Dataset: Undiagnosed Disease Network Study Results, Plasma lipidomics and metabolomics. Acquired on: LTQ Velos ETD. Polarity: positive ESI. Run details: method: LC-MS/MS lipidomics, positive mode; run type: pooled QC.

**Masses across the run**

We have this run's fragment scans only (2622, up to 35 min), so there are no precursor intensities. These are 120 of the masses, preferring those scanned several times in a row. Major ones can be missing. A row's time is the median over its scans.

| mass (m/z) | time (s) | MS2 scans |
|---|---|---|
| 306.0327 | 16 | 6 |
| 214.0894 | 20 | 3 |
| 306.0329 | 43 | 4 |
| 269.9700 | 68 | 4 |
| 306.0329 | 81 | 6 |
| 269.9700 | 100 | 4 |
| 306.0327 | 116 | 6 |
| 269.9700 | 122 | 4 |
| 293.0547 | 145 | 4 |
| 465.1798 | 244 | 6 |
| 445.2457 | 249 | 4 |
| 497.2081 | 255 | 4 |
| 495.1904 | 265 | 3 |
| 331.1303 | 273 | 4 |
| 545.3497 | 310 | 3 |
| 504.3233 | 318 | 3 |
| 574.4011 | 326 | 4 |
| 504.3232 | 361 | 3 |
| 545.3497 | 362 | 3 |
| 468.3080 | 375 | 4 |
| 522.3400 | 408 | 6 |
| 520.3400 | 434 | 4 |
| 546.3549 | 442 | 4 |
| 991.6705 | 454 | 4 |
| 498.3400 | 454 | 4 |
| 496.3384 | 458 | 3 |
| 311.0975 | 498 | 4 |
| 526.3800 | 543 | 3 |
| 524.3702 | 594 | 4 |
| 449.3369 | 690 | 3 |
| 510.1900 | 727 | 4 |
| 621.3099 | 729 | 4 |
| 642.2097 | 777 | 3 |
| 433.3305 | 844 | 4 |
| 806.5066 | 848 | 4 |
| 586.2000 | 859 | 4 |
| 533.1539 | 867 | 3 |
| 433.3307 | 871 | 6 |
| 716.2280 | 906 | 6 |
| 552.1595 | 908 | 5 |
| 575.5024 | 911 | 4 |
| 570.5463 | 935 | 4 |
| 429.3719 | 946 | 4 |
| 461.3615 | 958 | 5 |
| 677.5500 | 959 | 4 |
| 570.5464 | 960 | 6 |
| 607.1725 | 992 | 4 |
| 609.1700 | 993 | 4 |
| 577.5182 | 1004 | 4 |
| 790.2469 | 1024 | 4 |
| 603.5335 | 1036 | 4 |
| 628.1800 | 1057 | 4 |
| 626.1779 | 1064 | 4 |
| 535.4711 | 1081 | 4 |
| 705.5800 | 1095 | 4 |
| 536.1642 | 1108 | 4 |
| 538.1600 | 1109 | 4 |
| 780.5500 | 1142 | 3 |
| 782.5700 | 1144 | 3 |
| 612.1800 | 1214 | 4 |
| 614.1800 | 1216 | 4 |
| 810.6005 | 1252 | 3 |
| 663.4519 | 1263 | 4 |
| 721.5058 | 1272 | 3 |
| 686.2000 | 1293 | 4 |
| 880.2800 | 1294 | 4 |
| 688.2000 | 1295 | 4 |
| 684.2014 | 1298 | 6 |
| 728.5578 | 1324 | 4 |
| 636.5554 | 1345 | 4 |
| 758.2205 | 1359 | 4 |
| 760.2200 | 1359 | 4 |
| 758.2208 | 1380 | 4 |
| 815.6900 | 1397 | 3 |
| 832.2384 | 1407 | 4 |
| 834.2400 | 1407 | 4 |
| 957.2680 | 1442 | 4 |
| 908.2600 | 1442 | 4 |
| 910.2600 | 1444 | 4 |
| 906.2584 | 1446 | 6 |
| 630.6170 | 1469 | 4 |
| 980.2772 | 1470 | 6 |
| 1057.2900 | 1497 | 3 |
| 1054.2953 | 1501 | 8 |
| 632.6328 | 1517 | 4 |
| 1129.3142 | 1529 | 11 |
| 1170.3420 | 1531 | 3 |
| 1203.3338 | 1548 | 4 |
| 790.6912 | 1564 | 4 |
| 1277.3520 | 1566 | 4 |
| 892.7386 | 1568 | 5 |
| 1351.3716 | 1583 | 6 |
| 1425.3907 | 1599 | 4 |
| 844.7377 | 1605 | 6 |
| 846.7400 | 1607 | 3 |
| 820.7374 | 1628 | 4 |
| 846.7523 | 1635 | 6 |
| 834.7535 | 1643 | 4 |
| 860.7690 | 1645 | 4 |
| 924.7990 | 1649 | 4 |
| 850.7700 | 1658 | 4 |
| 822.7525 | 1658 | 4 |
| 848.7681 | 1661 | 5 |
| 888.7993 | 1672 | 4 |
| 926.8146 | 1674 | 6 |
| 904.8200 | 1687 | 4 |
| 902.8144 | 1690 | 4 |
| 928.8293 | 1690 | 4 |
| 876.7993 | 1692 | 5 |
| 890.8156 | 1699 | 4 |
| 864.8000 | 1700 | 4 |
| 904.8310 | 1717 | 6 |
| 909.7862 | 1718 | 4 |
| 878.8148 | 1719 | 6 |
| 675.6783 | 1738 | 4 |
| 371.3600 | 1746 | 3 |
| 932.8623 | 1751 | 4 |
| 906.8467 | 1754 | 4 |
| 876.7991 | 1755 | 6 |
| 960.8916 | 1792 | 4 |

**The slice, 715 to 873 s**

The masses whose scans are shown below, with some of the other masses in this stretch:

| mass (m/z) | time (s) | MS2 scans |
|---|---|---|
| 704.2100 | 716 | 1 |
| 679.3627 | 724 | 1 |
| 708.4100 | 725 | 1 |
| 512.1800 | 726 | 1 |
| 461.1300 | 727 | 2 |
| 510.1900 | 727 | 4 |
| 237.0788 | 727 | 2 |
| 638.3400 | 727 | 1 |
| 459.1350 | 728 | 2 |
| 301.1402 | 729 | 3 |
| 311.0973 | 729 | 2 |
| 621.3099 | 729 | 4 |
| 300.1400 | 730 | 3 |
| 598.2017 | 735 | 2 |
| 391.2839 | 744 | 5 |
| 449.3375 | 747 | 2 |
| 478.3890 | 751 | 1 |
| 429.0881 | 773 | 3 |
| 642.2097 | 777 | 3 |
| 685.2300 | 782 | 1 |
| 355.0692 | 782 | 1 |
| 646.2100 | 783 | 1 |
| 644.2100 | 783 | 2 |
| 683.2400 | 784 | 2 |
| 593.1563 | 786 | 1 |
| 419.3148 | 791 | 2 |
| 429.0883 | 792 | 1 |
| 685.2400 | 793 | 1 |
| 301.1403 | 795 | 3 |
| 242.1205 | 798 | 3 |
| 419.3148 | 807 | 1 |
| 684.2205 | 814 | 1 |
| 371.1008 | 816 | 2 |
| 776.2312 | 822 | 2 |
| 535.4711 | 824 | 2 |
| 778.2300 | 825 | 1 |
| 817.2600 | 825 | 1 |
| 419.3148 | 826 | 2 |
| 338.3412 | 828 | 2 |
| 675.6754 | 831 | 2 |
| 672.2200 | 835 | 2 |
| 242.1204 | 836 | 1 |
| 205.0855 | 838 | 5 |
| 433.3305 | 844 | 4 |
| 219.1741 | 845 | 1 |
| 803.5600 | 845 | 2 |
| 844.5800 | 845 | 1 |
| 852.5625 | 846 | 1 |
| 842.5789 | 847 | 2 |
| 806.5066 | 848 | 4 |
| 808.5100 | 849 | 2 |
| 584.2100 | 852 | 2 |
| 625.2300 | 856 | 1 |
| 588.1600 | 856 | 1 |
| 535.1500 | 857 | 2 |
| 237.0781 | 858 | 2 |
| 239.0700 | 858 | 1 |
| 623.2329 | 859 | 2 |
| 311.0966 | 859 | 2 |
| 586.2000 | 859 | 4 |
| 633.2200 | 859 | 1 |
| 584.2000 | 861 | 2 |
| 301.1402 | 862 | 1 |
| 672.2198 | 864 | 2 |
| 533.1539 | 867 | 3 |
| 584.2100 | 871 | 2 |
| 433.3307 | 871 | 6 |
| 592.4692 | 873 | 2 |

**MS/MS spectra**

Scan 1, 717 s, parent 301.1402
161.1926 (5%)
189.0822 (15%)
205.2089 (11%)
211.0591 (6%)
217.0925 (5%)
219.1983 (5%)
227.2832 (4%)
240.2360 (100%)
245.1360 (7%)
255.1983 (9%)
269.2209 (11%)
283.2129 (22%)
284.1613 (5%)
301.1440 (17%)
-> Tentative composition C16H22NaO4+. This scan alone may not settle the call. Much of the strong signal is not assigned to this ion.

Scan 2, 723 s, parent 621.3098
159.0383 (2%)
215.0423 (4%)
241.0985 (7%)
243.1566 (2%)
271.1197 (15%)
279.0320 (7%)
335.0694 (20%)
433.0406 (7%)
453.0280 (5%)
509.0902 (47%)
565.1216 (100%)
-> The ion is C33H51O7P2+. This scan alone may not settle the call. Much of the strong signal is not assigned to this ion.

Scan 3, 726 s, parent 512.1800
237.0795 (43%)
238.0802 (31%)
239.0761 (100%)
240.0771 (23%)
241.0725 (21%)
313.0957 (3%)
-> No confident match or formula.

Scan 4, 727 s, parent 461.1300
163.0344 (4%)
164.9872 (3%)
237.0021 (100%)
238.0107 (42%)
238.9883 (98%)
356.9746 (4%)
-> Formula candidates: C18H26N2O10P+, score 0.16.

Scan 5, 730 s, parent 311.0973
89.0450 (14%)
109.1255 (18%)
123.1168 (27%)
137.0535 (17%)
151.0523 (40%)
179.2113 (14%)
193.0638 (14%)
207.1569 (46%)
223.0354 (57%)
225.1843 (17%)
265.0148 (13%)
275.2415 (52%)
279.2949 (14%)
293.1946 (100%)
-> Likely siloxane background ion. This scan alone may not settle the call.

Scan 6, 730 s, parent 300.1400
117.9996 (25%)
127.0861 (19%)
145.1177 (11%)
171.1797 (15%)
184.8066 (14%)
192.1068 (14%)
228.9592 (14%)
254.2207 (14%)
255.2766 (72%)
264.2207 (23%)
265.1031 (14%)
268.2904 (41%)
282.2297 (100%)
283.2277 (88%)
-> Mass differences fit H2O + NH3 to 265.1031.

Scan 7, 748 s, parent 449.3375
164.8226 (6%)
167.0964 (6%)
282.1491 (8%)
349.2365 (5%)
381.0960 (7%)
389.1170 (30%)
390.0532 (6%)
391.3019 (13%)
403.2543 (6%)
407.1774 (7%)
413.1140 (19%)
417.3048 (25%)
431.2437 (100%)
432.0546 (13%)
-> Tentative composition C26H45N2O4+. This scan alone may not settle the call. Much of the strong signal is not assigned to this ion.

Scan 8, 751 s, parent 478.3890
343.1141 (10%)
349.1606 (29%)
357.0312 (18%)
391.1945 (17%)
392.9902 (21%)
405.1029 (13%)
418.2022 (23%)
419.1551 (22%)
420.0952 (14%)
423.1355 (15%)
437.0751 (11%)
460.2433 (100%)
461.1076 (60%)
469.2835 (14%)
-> Tentative composition C29H52NO4+. This scan alone may not settle the call. Much of the strong signal is not assigned to this ion.

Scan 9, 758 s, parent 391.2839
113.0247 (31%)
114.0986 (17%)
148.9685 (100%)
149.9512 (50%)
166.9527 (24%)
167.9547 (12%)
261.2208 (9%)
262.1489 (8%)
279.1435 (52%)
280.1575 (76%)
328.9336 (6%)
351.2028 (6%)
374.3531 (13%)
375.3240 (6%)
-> Tentative composition C24H39O4+. This scan alone may not settle the call. Much of the strong signal is not assigned to this ion.

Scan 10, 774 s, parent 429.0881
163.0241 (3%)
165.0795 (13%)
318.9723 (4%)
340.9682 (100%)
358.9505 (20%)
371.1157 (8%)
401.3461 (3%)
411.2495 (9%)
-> Likely siloxane background ion. This scan alone may not settle the call.

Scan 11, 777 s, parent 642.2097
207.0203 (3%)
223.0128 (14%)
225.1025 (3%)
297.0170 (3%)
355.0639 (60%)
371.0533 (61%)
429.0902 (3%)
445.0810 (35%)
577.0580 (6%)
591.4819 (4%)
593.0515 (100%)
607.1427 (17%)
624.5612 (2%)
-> Likely siloxane background ion. This scan alone may not settle the call.

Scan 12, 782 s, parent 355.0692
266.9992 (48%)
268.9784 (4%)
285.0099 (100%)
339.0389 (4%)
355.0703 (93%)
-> Likely siloxane background ion.

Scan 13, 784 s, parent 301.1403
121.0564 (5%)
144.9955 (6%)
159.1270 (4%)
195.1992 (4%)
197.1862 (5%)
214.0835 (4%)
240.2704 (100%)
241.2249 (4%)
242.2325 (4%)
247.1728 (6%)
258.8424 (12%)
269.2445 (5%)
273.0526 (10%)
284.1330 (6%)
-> The ion is C16H22NaO4+. Another ion of the same compound would help confirm this. Much of the strong signal is not assigned to this ion.

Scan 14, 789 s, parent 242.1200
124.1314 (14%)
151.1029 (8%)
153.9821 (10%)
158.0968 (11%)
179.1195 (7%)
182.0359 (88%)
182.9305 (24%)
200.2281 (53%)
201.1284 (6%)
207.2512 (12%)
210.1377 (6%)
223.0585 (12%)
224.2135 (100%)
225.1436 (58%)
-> Tentative composition C12H20NO2S+. This scan alone may not settle the call. Much of the strong signal is not assigned to this ion.

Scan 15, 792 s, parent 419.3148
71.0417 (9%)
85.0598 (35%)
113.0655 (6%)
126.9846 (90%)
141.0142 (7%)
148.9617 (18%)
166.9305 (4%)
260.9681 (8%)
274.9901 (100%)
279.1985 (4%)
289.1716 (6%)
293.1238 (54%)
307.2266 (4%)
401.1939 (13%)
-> The ion is C26H43O4+. This scan alone may not settle the call. Much of the strong signal is not assigned to this ion.

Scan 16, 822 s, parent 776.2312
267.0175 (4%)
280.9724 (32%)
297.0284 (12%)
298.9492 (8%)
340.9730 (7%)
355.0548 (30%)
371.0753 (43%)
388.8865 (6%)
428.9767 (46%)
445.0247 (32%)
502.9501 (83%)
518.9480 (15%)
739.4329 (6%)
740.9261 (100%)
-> Likely siloxane background ion. This scan alone may not settle the call.

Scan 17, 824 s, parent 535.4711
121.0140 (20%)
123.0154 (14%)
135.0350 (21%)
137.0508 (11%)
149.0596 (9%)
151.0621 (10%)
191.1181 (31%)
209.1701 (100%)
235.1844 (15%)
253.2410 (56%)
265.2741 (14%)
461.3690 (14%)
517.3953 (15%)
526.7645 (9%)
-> Tentative composition C34H63O4+. This scan alone may not settle the call. Much of the strong signal is not assigned to this ion.

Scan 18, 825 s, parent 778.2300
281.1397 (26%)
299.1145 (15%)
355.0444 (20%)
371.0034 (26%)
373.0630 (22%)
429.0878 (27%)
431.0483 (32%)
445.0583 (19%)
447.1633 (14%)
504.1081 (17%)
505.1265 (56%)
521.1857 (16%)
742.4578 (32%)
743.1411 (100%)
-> Likely siloxane background ion. This scan alone may not settle the call.

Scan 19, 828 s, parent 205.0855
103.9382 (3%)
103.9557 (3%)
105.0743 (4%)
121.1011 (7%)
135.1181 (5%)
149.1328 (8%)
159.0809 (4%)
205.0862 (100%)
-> Tentative composition C12H13O3+.

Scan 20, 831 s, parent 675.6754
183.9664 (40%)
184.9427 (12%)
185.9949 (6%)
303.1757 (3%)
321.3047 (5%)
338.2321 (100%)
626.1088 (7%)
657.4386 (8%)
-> The ion is C44H87N2O2+. This scan alone may not settle the call.

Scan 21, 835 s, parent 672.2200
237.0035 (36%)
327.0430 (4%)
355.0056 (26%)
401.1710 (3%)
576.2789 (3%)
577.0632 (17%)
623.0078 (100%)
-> Likely siloxane background ion. This scan alone may not settle the call.

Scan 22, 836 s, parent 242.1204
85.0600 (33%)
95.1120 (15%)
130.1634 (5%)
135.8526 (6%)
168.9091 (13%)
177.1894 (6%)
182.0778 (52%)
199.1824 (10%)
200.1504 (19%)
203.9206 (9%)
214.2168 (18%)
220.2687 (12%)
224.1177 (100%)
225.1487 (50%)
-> Tentative composition C12H20NO2S+. This scan alone may not settle the call. Much of the strong signal is not assigned to this ion.

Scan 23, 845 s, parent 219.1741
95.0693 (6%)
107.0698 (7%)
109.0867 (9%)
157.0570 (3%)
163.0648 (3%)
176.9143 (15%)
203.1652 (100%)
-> Tentative composition C15H23O+. This scan alone may not settle the call. Much of the strong signal is not assigned to this ion.

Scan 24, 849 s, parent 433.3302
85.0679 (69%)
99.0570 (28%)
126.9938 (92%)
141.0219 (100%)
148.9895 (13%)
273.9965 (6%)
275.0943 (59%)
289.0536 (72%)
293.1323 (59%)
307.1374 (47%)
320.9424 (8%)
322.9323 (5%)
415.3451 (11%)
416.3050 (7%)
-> Tentative composition C27H45O4+. This scan alone may not settle the call. Much of the strong signal is not assigned to this ion.

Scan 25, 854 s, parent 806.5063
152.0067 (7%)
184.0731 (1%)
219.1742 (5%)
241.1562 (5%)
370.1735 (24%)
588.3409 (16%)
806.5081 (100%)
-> Tentatively CC(C)Cc1cc(Cn2c(=O)n(Cc3cc(CC(C)C)c(O)c(C(C)(C)C)c3)c(=O)n(Cc3cc(CC(C)C)c(O)c(C(C)(C)C)c3)c2=O)cc(C(C)(C)C)c1O or a related isomer (C48H69N3O6, [M+Na]+). Likely class: Benzene and substituted derivatives.
Assigned peaks:
- m/z 806.5081 C48H69N3NaO6+ (precursor)
- m/z 370.1735 C18H25N3NaO4+
- m/z 241.1562 C15H22NaO+
- m/z 219.1742 C15H23O+
- m/z 152.0067 C3H3N3NaO3+

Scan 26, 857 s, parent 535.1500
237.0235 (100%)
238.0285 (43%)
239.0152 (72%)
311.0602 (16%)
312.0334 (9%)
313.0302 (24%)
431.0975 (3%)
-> Formula candidates: C26H28N2NaO7S+, score 0.12.

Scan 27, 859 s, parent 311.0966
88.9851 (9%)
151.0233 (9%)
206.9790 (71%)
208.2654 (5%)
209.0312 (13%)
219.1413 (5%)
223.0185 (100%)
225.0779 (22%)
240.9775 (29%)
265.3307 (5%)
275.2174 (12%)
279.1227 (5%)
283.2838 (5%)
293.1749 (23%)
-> Likely siloxane background ion. This scan alone may not settle the call.

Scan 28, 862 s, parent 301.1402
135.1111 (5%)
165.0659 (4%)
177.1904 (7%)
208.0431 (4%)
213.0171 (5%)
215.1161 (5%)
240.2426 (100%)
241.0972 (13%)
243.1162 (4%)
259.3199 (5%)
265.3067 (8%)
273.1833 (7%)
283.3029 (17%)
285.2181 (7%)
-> Tentative composition C16H22NaO4+. This scan alone may not settle the call. Much of the strong signal is not assigned to this ion.

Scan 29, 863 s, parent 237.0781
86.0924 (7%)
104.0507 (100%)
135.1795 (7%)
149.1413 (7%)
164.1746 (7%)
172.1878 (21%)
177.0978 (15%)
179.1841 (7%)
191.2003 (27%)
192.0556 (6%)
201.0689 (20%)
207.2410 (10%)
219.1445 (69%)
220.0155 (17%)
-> Tentative composition C12H14ClN2O+. This scan alone may not settle the call. Much of the strong signal is not assigned to this ion.

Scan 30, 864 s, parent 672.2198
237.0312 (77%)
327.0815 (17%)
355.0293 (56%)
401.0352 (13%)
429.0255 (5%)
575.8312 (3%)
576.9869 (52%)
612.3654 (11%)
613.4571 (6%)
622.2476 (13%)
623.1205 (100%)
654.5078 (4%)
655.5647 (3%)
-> Likely siloxane background ion. This scan alone may not settle the call.

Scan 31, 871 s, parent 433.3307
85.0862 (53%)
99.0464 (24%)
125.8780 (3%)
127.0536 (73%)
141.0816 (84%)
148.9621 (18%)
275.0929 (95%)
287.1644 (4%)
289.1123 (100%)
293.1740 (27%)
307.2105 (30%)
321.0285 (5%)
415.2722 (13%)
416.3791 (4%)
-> Tentative composition C27H45O4+. Much of the strong signal is not assigned to this ion.

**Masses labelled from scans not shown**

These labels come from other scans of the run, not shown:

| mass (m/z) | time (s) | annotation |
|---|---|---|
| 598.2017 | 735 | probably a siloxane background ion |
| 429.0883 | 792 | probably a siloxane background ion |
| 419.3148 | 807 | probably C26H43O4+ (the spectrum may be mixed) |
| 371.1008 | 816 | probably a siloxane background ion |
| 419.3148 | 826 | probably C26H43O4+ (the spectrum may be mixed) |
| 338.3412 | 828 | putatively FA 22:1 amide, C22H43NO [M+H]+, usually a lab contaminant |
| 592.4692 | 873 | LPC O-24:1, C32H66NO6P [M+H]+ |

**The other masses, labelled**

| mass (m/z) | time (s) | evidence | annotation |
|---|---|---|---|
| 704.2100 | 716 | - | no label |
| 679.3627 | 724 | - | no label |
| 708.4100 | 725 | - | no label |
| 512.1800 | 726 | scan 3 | no label |
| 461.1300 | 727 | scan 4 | no label |
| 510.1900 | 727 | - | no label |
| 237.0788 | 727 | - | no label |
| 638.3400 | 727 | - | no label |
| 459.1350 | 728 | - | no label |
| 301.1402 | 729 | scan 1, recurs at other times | tentatively C16H22NaO4+ (the spectrum may be mixed) (perhaps background, or a peak's tail) |
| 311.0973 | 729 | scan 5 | probably a siloxane background ion |
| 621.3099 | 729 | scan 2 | probably C33H51O7P2+ (the spectrum may be mixed) |
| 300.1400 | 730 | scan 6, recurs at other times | no label (perhaps background, or a peak's tail) |
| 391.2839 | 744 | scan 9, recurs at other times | tentatively C24H39O4+ (the spectrum may be mixed) (perhaps background, or a peak's tail) |
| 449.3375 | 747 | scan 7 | tentatively C26H45N2O4+ (the spectrum may be mixed) |
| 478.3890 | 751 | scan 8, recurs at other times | tentatively C29H52NO4+ (the spectrum may be mixed) (perhaps background, or a peak's tail) |
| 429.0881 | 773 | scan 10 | probably a siloxane background ion |
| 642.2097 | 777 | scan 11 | probably a siloxane background ion |
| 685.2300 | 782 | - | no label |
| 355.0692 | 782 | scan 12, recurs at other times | probably a siloxane background ion (perhaps background, or a peak's tail) |
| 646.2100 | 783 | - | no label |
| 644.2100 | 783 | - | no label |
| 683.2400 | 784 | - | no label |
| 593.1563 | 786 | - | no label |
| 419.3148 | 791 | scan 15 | probably C26H43O4+ (the spectrum may be mixed) |
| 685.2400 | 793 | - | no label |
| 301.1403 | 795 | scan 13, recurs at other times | probably C16H22NaO4+ (the spectrum may be mixed) (perhaps background, or a peak's tail) |
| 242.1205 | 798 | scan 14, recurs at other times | tentatively C12H20NO2S+ (the spectrum may be mixed) (perhaps background, or a peak's tail) |
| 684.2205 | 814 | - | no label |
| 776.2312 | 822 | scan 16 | probably a siloxane background ion |
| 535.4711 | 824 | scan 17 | tentatively C34H63O4+ (the spectrum may be mixed) |
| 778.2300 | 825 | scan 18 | probably a siloxane background ion |
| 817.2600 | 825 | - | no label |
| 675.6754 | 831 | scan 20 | probably C44H87N2O2+ |
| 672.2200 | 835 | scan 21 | probably a siloxane background ion |
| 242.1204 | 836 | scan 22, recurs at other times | tentatively C12H20NO2S+ (the spectrum may be mixed) (perhaps background, or a peak's tail) |
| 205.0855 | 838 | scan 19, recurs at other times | tentatively C12H13O3+ (perhaps background, or a peak's tail) |
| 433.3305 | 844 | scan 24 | tentatively C27H45O4+ (the spectrum may be mixed) |
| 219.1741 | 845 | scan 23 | tentatively C15H23O+ (the spectrum may be mixed) |
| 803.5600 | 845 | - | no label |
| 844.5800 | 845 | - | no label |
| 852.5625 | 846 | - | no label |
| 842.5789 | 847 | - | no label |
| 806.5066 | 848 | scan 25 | tentatively CC(C)Cc1cc(Cn2c(=O)n(Cc3cc(CC(C)C)c(O)c(C(C)(C)C)c3)c(=O)n(Cc3cc(CC(C)C)c(O)c(C(C)(C)C)c3)c2=O)cc(C(C)(C)C)c1O or an isomer, C48H69N3O6 [M+Na]+, usually a lab contaminant |
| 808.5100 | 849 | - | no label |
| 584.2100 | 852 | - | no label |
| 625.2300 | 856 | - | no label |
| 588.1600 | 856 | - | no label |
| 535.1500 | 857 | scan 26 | no label |
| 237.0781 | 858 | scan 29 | tentatively C12H14ClN2O+ (the spectrum may be mixed) |
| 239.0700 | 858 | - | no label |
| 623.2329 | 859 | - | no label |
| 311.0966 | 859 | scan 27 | probably a siloxane background ion |
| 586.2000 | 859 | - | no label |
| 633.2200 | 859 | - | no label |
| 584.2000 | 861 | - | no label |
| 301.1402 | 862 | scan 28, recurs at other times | tentatively C16H22NaO4+ (the spectrum may be mixed) (perhaps background, or a peak's tail) |
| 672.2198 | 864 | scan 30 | probably a siloxane background ion |
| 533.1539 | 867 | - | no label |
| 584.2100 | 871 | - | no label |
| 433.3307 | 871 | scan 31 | tentatively C27H45O4+ (the spectrum may be mixed) |